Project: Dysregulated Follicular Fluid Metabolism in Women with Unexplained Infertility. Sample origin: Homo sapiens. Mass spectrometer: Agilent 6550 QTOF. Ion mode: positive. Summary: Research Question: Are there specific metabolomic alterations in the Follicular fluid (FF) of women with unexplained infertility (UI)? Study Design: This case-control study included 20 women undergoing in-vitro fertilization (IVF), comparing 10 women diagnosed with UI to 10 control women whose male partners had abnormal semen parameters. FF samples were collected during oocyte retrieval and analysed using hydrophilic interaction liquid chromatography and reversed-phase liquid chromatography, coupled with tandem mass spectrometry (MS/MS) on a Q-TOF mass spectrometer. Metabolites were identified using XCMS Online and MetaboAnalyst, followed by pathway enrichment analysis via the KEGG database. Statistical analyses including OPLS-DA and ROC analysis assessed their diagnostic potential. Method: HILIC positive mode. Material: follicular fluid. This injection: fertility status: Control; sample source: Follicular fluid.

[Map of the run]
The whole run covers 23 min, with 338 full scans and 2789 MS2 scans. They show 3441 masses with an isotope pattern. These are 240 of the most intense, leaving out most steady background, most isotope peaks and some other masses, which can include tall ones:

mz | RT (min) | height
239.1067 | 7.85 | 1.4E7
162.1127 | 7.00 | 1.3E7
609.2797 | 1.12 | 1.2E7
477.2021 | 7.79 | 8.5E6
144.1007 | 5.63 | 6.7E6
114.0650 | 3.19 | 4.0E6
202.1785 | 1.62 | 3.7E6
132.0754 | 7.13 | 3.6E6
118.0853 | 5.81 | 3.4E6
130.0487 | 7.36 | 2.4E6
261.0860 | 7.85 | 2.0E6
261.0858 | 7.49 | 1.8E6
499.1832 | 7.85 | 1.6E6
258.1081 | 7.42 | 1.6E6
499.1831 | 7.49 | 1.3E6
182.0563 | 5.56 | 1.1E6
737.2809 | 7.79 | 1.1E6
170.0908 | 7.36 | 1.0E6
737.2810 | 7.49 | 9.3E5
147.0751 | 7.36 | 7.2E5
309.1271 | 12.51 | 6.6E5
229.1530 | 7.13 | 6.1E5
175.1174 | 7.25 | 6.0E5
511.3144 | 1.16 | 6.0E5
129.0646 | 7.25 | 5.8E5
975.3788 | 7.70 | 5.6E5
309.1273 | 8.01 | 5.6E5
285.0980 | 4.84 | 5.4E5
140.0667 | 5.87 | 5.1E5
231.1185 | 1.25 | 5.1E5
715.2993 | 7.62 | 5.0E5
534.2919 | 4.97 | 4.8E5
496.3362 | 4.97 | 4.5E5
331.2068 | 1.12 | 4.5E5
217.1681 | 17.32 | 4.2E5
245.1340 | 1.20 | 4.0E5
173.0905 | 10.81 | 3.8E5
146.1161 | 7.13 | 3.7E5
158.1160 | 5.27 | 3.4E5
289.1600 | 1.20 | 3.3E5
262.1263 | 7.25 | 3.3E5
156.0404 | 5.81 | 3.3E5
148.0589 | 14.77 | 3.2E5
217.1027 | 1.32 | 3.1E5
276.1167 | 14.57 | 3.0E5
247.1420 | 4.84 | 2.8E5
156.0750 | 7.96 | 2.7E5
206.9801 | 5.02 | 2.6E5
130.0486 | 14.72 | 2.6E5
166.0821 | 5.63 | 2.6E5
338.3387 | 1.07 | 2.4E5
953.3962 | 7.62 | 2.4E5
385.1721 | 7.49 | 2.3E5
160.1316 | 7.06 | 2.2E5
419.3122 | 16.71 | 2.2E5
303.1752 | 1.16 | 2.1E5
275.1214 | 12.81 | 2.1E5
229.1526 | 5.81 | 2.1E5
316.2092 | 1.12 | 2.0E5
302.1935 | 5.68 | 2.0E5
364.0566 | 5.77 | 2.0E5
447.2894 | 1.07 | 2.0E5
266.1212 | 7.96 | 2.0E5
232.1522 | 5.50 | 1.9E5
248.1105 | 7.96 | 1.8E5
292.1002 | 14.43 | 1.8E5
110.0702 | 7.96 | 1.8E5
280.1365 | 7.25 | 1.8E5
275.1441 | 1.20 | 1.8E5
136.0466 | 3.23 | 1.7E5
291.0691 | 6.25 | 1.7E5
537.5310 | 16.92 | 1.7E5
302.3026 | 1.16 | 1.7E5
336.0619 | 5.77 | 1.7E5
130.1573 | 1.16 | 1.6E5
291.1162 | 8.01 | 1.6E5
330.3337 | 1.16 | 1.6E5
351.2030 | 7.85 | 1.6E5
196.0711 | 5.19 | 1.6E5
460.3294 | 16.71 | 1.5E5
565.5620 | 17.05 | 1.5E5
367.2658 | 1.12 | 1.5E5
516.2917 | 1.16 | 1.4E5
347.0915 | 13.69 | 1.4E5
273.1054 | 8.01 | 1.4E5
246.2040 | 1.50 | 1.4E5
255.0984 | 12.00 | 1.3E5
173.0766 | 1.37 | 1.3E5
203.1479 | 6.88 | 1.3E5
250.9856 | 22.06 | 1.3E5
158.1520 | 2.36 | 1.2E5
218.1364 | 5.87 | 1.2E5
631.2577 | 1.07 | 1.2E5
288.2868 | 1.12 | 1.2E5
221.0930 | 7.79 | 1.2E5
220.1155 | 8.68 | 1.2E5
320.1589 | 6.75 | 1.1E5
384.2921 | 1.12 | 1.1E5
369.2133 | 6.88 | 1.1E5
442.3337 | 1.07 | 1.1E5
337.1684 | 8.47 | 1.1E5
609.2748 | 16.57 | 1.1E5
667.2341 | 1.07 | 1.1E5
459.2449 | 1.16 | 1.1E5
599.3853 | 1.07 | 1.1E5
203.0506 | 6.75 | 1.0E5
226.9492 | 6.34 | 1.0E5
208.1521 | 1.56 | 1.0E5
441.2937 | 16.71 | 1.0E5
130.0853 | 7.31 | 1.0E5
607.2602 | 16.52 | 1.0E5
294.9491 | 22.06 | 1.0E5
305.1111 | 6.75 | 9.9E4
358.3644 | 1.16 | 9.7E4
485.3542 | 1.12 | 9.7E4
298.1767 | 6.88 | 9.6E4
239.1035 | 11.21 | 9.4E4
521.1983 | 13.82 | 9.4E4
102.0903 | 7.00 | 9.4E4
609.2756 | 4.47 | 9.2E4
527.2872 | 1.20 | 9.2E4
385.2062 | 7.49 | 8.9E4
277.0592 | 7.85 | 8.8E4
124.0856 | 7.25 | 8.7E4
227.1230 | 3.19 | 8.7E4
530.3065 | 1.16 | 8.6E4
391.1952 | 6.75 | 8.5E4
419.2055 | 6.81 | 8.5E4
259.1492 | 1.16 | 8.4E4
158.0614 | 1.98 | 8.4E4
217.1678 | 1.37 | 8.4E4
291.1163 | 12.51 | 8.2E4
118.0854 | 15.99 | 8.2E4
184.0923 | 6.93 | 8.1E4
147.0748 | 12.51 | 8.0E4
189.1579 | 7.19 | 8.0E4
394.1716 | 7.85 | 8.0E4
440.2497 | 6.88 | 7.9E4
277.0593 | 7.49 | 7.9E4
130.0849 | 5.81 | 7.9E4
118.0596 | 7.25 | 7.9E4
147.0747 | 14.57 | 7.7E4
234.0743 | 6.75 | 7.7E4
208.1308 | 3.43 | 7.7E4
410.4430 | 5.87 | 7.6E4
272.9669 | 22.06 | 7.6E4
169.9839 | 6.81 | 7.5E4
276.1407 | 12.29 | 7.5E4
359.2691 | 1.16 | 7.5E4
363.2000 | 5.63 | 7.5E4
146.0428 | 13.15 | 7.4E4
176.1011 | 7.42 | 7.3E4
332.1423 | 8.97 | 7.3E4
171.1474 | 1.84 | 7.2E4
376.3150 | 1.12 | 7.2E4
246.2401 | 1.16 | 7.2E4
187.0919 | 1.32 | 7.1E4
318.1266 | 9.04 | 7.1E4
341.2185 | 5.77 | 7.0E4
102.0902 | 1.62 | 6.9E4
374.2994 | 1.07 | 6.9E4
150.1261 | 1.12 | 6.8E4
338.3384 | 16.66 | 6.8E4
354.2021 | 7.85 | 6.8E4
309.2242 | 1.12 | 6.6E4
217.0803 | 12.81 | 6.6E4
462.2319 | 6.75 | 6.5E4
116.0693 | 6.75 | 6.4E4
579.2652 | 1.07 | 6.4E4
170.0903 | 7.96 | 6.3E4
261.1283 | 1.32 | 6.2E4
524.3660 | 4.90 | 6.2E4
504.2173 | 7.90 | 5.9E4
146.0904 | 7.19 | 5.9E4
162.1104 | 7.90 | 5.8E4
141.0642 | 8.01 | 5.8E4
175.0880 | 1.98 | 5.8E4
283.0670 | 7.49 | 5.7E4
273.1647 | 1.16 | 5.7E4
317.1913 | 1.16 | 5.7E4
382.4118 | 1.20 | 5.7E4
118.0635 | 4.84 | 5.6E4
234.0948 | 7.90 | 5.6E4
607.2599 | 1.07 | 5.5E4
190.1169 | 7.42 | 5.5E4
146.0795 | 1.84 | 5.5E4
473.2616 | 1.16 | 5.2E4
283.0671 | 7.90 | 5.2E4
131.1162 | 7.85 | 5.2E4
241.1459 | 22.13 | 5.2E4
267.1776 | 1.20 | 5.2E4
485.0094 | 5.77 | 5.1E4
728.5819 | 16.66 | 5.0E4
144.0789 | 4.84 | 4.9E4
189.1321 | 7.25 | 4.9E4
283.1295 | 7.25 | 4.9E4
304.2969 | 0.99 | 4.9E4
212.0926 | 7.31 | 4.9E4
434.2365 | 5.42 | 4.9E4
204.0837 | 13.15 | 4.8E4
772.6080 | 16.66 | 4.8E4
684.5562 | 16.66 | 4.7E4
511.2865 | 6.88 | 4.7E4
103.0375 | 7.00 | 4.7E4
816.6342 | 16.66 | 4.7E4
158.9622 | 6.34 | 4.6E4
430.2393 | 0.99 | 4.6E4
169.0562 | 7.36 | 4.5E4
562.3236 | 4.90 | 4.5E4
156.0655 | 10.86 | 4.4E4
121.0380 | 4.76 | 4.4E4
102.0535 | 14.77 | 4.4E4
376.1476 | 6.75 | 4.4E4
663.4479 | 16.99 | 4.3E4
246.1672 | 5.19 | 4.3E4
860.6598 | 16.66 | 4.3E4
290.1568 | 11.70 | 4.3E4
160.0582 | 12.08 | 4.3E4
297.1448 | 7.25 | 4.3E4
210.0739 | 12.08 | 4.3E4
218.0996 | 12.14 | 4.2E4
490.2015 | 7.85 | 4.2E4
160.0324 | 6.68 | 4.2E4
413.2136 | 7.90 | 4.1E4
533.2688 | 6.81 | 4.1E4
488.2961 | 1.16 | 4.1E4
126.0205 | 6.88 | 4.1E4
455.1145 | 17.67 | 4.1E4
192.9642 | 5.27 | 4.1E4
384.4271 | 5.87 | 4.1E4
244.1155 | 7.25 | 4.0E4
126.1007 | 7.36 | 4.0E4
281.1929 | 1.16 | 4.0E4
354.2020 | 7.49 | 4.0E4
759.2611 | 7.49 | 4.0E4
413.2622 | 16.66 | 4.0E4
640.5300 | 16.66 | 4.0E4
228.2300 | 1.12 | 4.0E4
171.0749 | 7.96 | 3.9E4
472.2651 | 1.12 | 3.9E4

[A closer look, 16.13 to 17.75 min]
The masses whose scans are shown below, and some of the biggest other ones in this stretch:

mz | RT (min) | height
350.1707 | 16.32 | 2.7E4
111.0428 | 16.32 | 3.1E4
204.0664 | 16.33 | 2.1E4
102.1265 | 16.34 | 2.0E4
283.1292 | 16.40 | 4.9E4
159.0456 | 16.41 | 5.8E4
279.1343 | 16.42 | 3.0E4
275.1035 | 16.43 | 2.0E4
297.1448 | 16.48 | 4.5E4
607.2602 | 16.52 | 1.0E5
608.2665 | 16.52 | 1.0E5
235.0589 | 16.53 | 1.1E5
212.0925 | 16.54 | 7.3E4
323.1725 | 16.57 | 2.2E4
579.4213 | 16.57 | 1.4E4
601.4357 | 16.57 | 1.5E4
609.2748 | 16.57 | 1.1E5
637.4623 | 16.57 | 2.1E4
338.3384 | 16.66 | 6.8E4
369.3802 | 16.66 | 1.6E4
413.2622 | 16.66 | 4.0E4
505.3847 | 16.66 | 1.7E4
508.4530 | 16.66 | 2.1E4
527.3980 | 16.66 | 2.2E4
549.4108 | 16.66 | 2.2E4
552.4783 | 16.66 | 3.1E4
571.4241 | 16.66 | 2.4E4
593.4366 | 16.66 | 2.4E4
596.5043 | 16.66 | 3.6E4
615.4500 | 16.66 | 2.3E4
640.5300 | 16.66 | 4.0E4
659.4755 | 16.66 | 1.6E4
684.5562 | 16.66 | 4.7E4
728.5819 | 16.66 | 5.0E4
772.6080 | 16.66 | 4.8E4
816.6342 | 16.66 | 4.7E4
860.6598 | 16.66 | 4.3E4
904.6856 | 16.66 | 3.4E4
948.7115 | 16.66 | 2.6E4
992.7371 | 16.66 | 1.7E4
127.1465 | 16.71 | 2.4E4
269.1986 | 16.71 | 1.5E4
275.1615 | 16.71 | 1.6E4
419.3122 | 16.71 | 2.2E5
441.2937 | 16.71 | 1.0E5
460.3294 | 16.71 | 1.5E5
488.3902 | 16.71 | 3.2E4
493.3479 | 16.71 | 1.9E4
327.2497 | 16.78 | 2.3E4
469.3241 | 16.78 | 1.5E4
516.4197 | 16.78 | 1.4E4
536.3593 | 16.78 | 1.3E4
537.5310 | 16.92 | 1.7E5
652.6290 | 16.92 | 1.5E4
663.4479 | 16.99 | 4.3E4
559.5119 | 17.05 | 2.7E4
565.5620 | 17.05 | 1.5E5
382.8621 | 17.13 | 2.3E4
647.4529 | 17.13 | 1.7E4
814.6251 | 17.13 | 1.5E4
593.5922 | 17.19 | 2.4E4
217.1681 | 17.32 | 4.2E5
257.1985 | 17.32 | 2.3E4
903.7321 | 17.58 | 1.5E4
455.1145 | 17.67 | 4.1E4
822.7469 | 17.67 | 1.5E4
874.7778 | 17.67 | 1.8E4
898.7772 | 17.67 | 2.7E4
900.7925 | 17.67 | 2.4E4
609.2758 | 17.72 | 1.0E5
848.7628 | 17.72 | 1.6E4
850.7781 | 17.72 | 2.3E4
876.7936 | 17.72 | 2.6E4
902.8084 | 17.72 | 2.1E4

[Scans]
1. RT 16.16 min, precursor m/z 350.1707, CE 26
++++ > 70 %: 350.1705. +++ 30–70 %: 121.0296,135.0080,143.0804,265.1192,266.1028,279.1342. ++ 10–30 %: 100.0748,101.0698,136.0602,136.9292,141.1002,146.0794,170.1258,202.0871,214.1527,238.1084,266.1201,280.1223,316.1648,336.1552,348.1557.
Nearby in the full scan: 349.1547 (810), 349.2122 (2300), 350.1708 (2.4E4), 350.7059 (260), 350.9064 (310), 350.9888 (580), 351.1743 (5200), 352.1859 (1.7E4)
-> Low-mass fragments fit 146.0794 C6H12NO3+, 143.0804 C6H11N2O2+, 101.0698 C4H9N2O+.

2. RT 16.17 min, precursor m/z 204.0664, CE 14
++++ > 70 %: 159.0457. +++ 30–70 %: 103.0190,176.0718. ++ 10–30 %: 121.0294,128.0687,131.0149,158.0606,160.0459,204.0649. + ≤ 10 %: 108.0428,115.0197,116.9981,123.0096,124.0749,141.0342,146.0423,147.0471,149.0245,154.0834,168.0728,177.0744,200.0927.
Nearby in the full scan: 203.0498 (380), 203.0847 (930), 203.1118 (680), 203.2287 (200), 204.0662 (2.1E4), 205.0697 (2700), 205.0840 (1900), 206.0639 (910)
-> Mass differences fit CO to 176.0718, CH3NO to 159.0457, CH2O2 to 158.0606. Low-mass fragments fit 124.0749 C7H10NO+.

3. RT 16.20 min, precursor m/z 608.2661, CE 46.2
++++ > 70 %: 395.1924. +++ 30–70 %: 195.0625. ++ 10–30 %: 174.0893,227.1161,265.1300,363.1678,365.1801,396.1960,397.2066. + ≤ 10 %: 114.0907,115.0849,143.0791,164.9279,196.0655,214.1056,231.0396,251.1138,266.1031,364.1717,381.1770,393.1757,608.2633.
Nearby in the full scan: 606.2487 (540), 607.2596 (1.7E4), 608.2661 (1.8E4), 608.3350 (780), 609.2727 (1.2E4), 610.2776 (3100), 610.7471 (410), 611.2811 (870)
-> Low-mass fragments fit 115.0849 C5H11N2O+, 114.0907 C6H12NO+.

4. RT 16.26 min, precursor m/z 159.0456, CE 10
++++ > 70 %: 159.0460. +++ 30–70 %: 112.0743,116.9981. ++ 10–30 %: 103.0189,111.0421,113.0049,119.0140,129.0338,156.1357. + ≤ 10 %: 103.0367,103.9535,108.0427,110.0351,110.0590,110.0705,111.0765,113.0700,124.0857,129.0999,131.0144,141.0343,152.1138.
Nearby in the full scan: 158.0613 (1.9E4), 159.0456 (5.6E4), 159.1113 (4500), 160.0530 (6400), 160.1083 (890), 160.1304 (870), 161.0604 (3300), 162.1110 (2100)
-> Mass differences fit C2H4 to 131.0144, C3H6 to 116.9981, C2H6O to 113.0049, CH4S to 111.0421. Low-mass fragments fit 113.0700 C5H9N2O+.

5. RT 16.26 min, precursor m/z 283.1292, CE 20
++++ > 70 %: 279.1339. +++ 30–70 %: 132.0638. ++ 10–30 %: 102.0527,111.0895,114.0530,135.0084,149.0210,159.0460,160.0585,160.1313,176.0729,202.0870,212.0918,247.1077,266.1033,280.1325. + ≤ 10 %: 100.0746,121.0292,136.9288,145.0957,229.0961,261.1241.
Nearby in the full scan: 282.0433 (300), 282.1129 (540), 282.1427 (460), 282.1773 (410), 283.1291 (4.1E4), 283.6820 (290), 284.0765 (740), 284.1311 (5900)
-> Best ion formula, uncertain: C10H23N2O5S+. This scan alone may not settle the call.

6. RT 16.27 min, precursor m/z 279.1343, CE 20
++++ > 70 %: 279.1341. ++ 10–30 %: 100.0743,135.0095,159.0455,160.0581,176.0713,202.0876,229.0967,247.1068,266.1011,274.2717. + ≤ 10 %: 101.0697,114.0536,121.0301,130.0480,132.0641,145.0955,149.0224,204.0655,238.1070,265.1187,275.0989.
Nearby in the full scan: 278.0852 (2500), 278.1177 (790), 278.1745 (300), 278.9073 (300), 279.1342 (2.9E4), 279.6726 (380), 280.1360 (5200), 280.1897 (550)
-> Low-mass fragments fit 145.0955 C6H13N2O2+, 132.0641 C5H10NO3+, 130.0480 C5H8NO3+, 114.0536 C5H8NO2+, 101.0697 C4H9N2O+.

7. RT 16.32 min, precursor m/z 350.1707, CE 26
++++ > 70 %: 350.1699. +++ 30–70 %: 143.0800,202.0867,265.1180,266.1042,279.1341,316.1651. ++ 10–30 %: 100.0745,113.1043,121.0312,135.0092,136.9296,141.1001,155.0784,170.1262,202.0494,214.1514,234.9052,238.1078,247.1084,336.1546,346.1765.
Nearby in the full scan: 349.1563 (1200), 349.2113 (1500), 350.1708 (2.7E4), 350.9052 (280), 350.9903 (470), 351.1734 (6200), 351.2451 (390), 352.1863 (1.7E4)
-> Low-mass fragments fit 143.0800 C6H11N2O2+.

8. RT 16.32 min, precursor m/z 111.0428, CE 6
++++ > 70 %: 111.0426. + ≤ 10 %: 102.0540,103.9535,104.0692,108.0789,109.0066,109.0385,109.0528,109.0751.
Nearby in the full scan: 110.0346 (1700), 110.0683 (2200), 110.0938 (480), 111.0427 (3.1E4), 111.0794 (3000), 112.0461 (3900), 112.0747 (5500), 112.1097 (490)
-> Best ion formula, uncertain: C6H7O2+. May be an in-source fragment.

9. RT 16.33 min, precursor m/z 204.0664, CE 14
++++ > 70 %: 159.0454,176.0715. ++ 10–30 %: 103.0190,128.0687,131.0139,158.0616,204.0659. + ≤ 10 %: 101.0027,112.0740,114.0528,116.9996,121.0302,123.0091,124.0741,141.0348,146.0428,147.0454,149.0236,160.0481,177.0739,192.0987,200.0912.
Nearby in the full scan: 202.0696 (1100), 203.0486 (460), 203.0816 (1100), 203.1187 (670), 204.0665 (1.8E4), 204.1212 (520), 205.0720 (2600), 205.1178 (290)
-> Mass differences fit CO to 176.0715, CH3NO to 159.0454, CH2O2 to 158.0616. Ranked ion formulas (unconfirmed): C8H14NO3S+ 0.79. Assuming C8H14NO3S+: assigned product ions: 176.0715 C7H14NO2S+, 159.0454 C7H11O2S+, 158.0616 C7H12NOS+, 147.0454 C6H11O2S+, 141.0348 C7H9OS+, 128.0687 C6H10NO2+, 124.0741 C7H10NO+, 123.0091 C3H7O3S+, 121.0302 C4H9O2S+, 116.9996 C4H5O2S+, 112.0740 C6H10NO+.

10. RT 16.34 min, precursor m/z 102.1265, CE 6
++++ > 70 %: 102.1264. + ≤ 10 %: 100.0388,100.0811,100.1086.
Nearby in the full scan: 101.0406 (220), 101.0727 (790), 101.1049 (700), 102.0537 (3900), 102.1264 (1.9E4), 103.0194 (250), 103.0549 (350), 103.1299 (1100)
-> Best ion formula, uncertain: C6H16N+. May be an in-source fragment.

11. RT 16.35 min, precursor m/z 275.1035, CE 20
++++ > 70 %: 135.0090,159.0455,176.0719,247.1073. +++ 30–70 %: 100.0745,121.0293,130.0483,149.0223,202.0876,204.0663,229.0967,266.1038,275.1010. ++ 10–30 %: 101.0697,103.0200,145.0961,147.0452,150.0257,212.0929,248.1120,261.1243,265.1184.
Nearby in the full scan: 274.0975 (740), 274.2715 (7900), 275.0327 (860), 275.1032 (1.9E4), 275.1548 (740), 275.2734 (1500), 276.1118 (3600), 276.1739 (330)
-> Low-mass fragments fit 145.0961 C6H13N2O2+, 130.0483 C5H8NO3+, 101.0697 C4H9N2O+.

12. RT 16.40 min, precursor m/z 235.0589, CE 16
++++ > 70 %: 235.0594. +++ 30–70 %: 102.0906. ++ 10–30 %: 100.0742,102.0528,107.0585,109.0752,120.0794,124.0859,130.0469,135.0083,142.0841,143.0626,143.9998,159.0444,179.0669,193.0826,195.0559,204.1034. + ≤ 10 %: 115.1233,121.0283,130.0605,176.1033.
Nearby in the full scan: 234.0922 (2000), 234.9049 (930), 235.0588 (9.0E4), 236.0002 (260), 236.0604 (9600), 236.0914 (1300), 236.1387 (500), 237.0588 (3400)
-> Low-mass fragments fit 102.0906 C5H12NO+.

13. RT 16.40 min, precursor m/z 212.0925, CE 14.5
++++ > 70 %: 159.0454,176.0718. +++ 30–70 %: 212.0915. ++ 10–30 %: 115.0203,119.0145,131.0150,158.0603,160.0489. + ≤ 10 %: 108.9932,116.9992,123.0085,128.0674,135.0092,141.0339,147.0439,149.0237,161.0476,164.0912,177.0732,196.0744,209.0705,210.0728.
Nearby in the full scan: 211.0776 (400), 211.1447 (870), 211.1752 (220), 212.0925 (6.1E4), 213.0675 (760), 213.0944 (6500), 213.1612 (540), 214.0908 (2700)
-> Mass differences fit 2 H2O to 176.0718, 3 H2O to 158.0603. Ranked ion formulas (unconfirmed): C7H18NO4S+ 0.36.

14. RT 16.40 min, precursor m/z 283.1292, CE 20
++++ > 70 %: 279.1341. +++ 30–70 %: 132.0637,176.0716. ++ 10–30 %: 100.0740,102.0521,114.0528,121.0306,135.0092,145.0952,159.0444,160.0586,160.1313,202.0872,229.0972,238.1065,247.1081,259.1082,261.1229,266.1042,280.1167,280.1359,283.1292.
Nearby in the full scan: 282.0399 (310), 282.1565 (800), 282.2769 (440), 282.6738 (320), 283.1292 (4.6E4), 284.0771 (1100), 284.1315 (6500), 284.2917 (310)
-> Best ion formula, uncertain: C10H23N2O5S+. This scan alone may not settle the call.
Peak assignments:
  100.0740: C5H10NO+ loss of C5H13NO4S
  121.0306: C4H9O2S+ loss of C6H14N2O3
  132.0637: C5H10NO3+ loss of C5H13NO2S
  135.0092: C4H7O3S+ loss of C6H16N2O2
  145.0952: C6H13N2O2+ loss of C4H10O3S
  160.0586: C6H10NO4+
  160.1313: C8H18NO2+ loss of C2H5NO3S
  176.0716: C7H14NO2S+ loss of C3H9NO3
  202.0872: C9H16NO2S+
  247.1081: C10H19N2O3S+ loss of 2 H2O
  266.1042: C10H20NO5S+ loss of NH3
  283.1292: precursor

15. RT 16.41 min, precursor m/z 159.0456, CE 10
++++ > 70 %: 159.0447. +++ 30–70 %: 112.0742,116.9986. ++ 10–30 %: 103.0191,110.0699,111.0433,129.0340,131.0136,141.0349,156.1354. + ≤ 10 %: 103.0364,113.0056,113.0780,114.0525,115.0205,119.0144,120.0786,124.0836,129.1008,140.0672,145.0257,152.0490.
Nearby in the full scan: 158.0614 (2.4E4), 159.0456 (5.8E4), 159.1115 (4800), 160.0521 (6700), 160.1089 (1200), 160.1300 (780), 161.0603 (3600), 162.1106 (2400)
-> Mass differences fit C2H4 to 131.0136, CH2O to 129.0340, C3H6 to 116.9986, CH4S to 111.0433. Low-mass fragments fit 111.0433 C6H7O2+, 110.0699 C5H8N3+. Possible markers: 110.0699 (histidine immonium).

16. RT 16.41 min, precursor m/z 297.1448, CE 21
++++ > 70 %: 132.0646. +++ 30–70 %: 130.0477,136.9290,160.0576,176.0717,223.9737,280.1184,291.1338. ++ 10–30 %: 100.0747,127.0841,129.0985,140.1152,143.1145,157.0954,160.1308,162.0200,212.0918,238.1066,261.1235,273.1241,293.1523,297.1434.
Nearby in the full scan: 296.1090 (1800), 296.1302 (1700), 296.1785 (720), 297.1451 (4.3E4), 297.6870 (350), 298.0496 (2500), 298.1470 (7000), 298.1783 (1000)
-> Mass differences fit NH3 to 280.1184, 2 H2O to 261.1235. Low-mass fragments fit 132.0646 C5H10NO3+.

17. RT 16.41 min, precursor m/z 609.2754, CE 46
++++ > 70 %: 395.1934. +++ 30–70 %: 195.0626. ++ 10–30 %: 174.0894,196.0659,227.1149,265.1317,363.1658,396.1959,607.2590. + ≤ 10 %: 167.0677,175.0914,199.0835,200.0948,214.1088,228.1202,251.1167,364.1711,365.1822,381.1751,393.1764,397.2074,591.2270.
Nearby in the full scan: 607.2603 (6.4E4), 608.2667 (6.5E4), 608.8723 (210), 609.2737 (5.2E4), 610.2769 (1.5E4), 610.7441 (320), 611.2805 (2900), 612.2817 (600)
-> C33H40N2O9, [M+H]+: Reserpine or an isomer (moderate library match). [nH]1c2c(c3ccc(OC)cc13)CCN1CC3CC(OC(=O)c4cc(OC)c(OC)c(OC)c4)C(OC)C(C(=O)OC)C3CC21. Class: Alkaloids and derivatives / Yohimbine alkaloids.
Peak assignments:
  174.0894: C11H12NO+
  195.0626: C10H11O4+
  227.1149: C14H15N2O+
  251.1167: C16H15N2O+
  265.1317: C17H17N2O+
  363.1658: C22H23N2O3+
  365.1822: C22H25N2O3+
  395.1934: C23H27N2O4+
  397.2074: C23H29N2O4+

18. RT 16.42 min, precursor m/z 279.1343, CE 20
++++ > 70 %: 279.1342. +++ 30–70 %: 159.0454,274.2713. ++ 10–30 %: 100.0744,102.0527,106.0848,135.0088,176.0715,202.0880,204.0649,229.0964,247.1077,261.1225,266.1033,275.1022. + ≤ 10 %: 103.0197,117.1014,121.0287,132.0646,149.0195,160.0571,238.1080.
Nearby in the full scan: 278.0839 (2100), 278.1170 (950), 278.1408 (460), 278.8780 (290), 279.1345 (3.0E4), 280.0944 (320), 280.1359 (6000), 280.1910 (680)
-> Mass differences fit H2O to 261.1225, CH4O to 247.1077. Low-mass fragments fit 132.0646 C5H10NO3+, 117.1014 C5H13N2O+, 106.0848 C4H12NO2+.

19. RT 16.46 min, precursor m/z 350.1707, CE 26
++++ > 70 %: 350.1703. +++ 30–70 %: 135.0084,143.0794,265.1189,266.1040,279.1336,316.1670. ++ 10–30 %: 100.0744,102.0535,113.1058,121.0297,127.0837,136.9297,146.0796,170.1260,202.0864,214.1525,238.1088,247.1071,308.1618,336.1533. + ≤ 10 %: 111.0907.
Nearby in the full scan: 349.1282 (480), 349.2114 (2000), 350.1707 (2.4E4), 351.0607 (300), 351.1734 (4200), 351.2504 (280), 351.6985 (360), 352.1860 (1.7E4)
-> Low-mass fragments fit 146.0796 C6H12NO3+, 143.0794 C6H11N2O2+, 113.1058 C6H13N2+, 111.0907 C6H11N2+, 102.0535 C4H8NO2+.

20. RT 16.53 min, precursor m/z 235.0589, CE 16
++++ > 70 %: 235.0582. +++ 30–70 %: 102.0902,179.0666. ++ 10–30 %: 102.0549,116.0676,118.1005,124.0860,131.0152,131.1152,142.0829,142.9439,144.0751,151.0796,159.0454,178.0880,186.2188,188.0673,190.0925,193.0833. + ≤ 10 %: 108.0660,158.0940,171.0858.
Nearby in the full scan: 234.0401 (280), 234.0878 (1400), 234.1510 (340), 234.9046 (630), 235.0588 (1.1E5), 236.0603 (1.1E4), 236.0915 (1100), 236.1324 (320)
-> Low-mass fragments fit 171.0858 C6H11N4O2+, 144.0751 C5H10N3O2+, 102.0549 C4H8NO2+.

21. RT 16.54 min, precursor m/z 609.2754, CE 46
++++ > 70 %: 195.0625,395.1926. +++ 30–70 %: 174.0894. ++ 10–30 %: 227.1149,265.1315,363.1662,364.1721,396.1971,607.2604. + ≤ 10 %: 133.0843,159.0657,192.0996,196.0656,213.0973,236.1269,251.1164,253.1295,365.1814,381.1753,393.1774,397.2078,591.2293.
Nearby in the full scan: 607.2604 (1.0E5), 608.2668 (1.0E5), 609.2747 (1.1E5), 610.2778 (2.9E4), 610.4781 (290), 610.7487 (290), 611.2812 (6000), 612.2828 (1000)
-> [M+H]+ of C33H40N2O9. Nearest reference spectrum Reserpine, COC(=O)C1C2CC3c4[nH]c5cc(OC)ccc5c4CCN3CC2CC(OC(=O)c2cc(OC)c(OC)c(OC)c2)C1OC; the fit is partial, so an isomer is as likely. Class: Alkaloids and derivatives > Yohimbine alkaloids.
Peak assignments:
  174.0894: C11H12NO+
  192.0996: C11H14NO2+
  195.0625: C10H11O4+
  227.1149: C14H15N2O+
  236.1269: C13H18NO3+
  251.1164: C16H15N2O+
  265.1315: C17H17N2O+
  363.1662: C22H23N2O3+
  364.1721: C19H26NO6+
  365.1814: C22H25N2O3+
  395.1926: C23H27N2O4+
  397.2078: C23H29N2O4+

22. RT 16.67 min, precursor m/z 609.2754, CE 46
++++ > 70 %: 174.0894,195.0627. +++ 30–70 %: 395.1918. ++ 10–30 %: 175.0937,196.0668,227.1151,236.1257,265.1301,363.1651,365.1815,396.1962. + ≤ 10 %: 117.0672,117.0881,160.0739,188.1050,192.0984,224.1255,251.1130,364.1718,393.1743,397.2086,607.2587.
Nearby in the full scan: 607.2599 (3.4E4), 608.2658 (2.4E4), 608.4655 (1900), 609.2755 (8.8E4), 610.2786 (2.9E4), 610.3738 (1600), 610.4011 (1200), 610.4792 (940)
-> Formula C33H40N2O9, ion [M+H]+. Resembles Reserpine (c12c([nH]c3cc(OC)ccc13)C1CC3C(CC(OC(=O)c4cc(OC)c(OC)c(OC)c4)C(OC)C3C(=O)OC)CN1CC2) but not peak for peak; possibly an isomer. Class: Alkaloids and derivatives > Yohimbine alkaloids.
Peak assignments:
  160.0739: C10H10NO+
  174.0894: C11H12NO+
  188.1050: C12H14NO+
  195.0627: C10H11O4+
  224.1255: C12H18NO3+
  227.1151: C14H15N2O+
  236.1257: C13H18NO3+
  265.1301: C17H17N2O+
  363.1651: C19H25NO6+•
  364.1718: C19H26NO6+
  365.1815: C22H25N2O3+
  395.1918: C23H27N2O4+
  397.2086: C23H29N2O4+

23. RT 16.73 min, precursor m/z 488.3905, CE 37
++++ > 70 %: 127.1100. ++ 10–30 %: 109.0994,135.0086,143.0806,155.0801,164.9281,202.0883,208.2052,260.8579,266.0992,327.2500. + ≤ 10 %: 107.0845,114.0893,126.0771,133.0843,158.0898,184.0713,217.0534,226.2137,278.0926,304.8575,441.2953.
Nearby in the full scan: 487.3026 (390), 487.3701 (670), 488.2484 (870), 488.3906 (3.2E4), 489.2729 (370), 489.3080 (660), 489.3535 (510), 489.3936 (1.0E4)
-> Best ion formula, uncertain: C27H54NO6+.
Peak assignments:
  107.0845: C8H11+
  109.0994: C8H13+
  127.1100: C8H15O+
  208.2052: C14H26N+
  226.2137: C14H28NO+
  327.2500: C19H35O4+ loss of C8H19NO2

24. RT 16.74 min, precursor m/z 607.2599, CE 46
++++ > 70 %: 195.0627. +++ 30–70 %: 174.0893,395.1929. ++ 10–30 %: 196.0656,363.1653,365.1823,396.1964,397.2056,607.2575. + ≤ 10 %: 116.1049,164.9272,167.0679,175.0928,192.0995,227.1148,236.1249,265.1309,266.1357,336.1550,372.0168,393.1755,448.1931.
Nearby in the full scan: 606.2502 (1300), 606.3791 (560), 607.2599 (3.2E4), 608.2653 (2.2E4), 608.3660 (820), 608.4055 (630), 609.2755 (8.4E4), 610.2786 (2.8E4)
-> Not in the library, but it fragments like Reserpine (COC(=O)C1C2CC3c4[nH]c5cc(OC)ccc5c4CCN3CC2CC(OC(=O)c2cc(OC)c(OC)c(OC)c2)C1OC) offset by -2.0157 = -H2. That gives C33H38N2O9 ([M+H]+). Likely change: two fewer hydrogens (one more ring or double bond). The scaffold is a hypothesis.
Peak assignments:
  167.0679: C9H11O3+
  174.0893: C11H12NO+
  192.0995: C11H14NO2+
  195.0627: C10H11O4+
  227.1148: C14H15N2O+
  236.1249: C13H18NO3+
  265.1309: C17H17N2O+
  266.1357: C14H20NO4+
  365.1823: C22H25N2O3+
  395.1929: C23H27N2O4+
  397.2056: C20H31NO7+•
  607.2575: precursor

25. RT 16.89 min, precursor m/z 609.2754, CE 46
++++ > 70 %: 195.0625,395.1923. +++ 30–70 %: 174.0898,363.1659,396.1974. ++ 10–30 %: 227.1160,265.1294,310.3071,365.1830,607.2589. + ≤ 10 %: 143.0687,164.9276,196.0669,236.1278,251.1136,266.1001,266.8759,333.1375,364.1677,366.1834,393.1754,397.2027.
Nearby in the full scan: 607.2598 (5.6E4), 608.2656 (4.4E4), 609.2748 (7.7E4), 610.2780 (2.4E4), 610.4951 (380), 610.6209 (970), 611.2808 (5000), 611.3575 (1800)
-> Tentative: Reserpine (C33H40N2O9, [M+H]+), COC(=O)C1C2CC3c4[nH]c5cc(OC)ccc5c4CCN3CC2CC(OC(=O)c2cc(OC)c(OC)c(OC)c2)C1OC, or a close isomer.
Peak assignments:
  174.0898: C11H12NO+
  195.0625: C10H11O4+
  227.1160: C14H15N2O+
  265.1294: C14H19NO4+•
  363.1659: C22H23N2O3+
  365.1830: C22H25N2O3+
  395.1923: C23H27N2O4+

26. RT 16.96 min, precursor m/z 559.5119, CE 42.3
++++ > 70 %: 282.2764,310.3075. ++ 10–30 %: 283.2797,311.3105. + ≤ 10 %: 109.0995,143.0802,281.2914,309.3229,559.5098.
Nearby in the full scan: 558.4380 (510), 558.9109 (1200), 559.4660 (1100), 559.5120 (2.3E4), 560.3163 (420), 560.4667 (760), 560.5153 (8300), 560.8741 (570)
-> Likely formula C34H68N2O2 ([M+Na]+, ion C34H68N2NaO2+). Another ion of the same compound would help confirm this.
Peak assignments:
  281.2914: C18H37N2+
  282.2764: C18H36NO+
  309.3229: C20H41N2+
  310.3075: C20H40NO+
  559.5098: precursor

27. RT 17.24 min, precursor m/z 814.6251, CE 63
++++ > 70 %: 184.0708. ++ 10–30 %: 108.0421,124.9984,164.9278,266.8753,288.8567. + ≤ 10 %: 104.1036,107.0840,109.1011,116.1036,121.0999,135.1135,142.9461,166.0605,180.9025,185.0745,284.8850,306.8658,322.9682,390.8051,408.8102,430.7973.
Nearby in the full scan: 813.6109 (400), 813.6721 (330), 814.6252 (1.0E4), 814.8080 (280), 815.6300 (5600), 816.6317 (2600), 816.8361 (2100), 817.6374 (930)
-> phosphatidylcholine; PC 38:2; C46H88NO8P; [M+H]+. Only the total of carbons and double bonds is known.
Peak assignments:
  109.1011: C8H13+
  124.9984: C2H6O4P+
  184.0708: C5H15NO4P+

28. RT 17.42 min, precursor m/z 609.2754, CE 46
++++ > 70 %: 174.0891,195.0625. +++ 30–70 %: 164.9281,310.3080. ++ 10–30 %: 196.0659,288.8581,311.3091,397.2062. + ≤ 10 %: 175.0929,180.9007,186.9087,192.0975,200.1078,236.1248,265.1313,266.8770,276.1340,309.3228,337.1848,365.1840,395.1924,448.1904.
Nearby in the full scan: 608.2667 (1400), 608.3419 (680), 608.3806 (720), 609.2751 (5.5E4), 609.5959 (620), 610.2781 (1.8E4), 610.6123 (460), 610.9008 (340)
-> Reserpine, COC(=O)C1C2CC3c4[nH]c5cc(OC)ccc5c4CCN3CC2CC(OC(=O)c2cc(OC)c(OC)c(OC)c2)C1OC or a close isomer (C33H40N2O9, [M+H]+).
Peak assignments:
  174.0891: C11H12NO+
  195.0625: C10H11O4+
  236.1248: C13H18NO3+
  265.1313: C17H17N2O+
  365.1840: C22H25N2O3+
  395.1924: C23H27N2O4+
  397.2062: C20H31NO7+•
  448.1904: C23H30NO8+ loss of C10H11NO
Structure candidates for C33H40N2O9 [M+H]+, most likely first:
  Reserpine, COC(=O)C1C2CC3c4[nH]c5cc(OC)ccc5c4CCN3CC2CC(OC(=O)c2cc(OC)c(OC)c(OC)c2)C1OC: 0.48
  Methoserpidine, COC(=O)C1C2CC3c4[nH]c5ccc(OC)cc5c4CCN3CC2CC(OC(=O)c2cc(OC)c(OC)c(OC)c2)C1OC: 0.12
  other: 0.40

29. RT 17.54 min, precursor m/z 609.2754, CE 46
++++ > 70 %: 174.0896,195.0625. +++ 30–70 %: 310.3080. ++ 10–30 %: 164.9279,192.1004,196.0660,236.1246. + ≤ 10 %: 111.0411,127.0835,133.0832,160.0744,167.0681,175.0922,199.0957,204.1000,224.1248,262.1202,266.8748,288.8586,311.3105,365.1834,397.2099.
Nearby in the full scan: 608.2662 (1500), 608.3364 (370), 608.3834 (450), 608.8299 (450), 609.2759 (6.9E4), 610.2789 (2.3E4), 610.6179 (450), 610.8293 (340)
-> Tentative: Reserpine (C33H40N2O9, [M+H]+), c1c(C(=O)OC2CC3CN4CCc5c([nH]c6cc(OC)ccc56)C4CC3C(C(=O)OC)C2OC)cc(OC)c(OC)c1OC, or a close isomer. (Yohimbine alkaloids).
Peak assignments:
  160.0744: C10H10NO+
  167.0681: C9H11O3+
  174.0896: C11H12NO+
  192.1004: C11H14NO2+
  195.0625: C10H11O4+
  204.1000: C12H14NO2+
  365.1834: C22H25N2O3+
  397.2099: C23H29N2O4+

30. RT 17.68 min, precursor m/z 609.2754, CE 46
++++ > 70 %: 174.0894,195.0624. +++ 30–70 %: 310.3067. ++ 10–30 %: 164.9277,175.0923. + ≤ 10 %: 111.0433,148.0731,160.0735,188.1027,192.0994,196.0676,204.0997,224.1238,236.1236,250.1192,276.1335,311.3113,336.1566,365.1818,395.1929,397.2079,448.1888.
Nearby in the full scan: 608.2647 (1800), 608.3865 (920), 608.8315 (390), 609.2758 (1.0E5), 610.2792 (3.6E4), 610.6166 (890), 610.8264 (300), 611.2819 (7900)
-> Tentative: Reserpine (C33H40N2O9, [M+H]+), O(C)c1ccc2c3c([nH]c2c1)C1CC2C(CC(OC(=O)c4cc(OC)c(OC)c(OC)c4)C(OC)C2C(=O)OC)CN1CC3, or a close isomer. Class: Alkaloids and derivatives / Yohimbine alkaloids.
Peak assignments:
  111.0433: C6H7O2+
  160.0735: C10H10NO+
  174.0894: C11H12NO+
  192.0994: C11H14NO2+
  195.0624: C10H11O4+
  204.0997: C12H14NO2+
  250.1192: C17H16NO+
  336.1566: C21H22NO3+
  365.1818: C22H25N2O3+
  395.1929: C23H27N2O4+
  397.2079: C23H29N2O4+

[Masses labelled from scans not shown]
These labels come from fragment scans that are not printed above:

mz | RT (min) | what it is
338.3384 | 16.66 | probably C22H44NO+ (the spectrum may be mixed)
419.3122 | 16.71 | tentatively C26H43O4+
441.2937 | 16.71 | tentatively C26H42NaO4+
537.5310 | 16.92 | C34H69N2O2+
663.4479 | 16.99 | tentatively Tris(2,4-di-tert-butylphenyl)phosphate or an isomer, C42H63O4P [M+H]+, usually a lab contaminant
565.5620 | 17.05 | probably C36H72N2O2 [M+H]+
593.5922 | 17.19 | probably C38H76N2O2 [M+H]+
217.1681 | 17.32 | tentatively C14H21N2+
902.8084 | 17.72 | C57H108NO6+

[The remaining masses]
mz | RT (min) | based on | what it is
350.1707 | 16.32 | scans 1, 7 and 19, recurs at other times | not assigned (perhaps background, or a peak's tail)
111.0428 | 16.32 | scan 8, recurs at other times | tentatively C6H7O2+ (perhaps background, or a peak's tail)
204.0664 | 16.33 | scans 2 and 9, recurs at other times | not assigned (perhaps background, or a peak's tail)
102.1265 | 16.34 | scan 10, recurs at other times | tentatively C6H16N+ (perhaps background, or a peak's tail)
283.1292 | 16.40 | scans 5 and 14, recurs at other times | tentatively C10H23N2O5S+ (perhaps background, or a peak's tail)
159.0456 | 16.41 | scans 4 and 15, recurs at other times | not assigned (perhaps background, or a peak's tail)
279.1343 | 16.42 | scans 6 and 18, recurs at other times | not assigned (perhaps background, or a peak's tail)
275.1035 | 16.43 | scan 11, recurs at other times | not assigned (perhaps background, or a peak's tail)
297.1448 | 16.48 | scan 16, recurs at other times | not assigned (perhaps background, or a peak's tail)
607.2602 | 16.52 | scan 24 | probably C33H38N2O9 [M+H]+
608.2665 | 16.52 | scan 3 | not assigned
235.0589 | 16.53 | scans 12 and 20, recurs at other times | not assigned (perhaps background, or a peak's tail)
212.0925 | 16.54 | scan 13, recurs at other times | not assigned (perhaps background, or a peak's tail)
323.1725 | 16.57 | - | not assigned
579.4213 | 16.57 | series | probably a PEG-type polymer or detergent, one of a series with steps of C2H4O
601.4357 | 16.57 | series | probably a PEG-type polymer or detergent, one of a series with steps of C2H4O
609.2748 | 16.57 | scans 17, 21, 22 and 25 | tentatively Reserpine or an isomer, C33H40N2O9 [M+H]+, often an added standard
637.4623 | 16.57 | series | probably a PEG-type polymer or detergent, one of a series with steps of C2H4O
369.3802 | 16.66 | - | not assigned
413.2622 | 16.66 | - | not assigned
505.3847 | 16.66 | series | probably a PEG-type polymer or detergent, one of a series with steps of C2H4O
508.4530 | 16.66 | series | probably a PEG-type polymer or detergent, one of a series with steps of C2H4O
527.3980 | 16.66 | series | probably a PEG-type polymer or detergent, one of a series with steps of C2H4O
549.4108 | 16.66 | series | probably a PEG-type polymer or detergent, one of a series with steps of C2H4O
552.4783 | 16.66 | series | probably a PEG-type polymer or detergent, one of a series with steps of C2H4O
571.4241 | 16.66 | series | probably a PEG-type polymer or detergent, one of a series with steps of C2H4O
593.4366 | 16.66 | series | probably a PEG-type polymer or detergent, one of a series with steps of C2H4O
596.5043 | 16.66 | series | probably a PEG-type polymer or detergent, one of a series with steps of C2H4O
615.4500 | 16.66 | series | probably a PEG-type polymer or detergent, one of a series with steps of C2H4O
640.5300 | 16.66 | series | probably a PEG-type polymer or detergent, one of a series with steps of C2H4O
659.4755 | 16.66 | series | probably a PEG-type polymer or detergent, one of a series with steps of C2H4O
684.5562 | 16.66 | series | probably a PEG-type polymer or detergent, one of a series with steps of C2H4O
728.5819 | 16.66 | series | probably a PEG-type polymer or detergent, one of a series with steps of C2H4O
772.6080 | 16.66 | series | probably a PEG-type polymer or detergent, one of a series with steps of C2H4O
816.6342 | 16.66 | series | probably a PEG-type polymer or detergent, one of a series with steps of C2H4O
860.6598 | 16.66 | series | probably a PEG-type polymer or detergent, one of a series with steps of C2H4O
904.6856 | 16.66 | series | probably a PEG-type polymer or detergent, one of a series with steps of C2H4O
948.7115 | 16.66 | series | probably a PEG-type polymer or detergent, one of a series with steps of C2H4O
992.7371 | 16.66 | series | probably a PEG-type polymer or detergent, one of a series with steps of C2H4O
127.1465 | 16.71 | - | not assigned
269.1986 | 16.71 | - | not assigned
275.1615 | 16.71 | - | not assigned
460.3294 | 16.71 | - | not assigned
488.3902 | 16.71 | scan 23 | tentatively C27H54NO6+
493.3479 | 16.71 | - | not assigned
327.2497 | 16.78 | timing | probably an in-source fragment of the molecule that gives 488.3902 (tentatively C27H54NO6+)
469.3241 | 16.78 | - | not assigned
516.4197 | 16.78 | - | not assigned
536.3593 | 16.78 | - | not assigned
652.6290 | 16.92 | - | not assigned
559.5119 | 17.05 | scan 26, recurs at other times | probably C34H68N2O2 [M+Na]+ (perhaps background, or a peak's tail)
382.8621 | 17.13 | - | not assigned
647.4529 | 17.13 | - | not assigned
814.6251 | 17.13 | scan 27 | PC 38:2, C46H88NO8P [M+H]+
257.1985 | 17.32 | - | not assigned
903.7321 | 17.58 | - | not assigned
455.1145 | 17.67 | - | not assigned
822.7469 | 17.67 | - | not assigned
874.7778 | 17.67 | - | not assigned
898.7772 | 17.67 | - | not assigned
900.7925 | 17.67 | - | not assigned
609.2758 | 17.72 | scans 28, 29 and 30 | Reserpine or an isomer, C33H40N2O9 [M+H]+, often an added standard
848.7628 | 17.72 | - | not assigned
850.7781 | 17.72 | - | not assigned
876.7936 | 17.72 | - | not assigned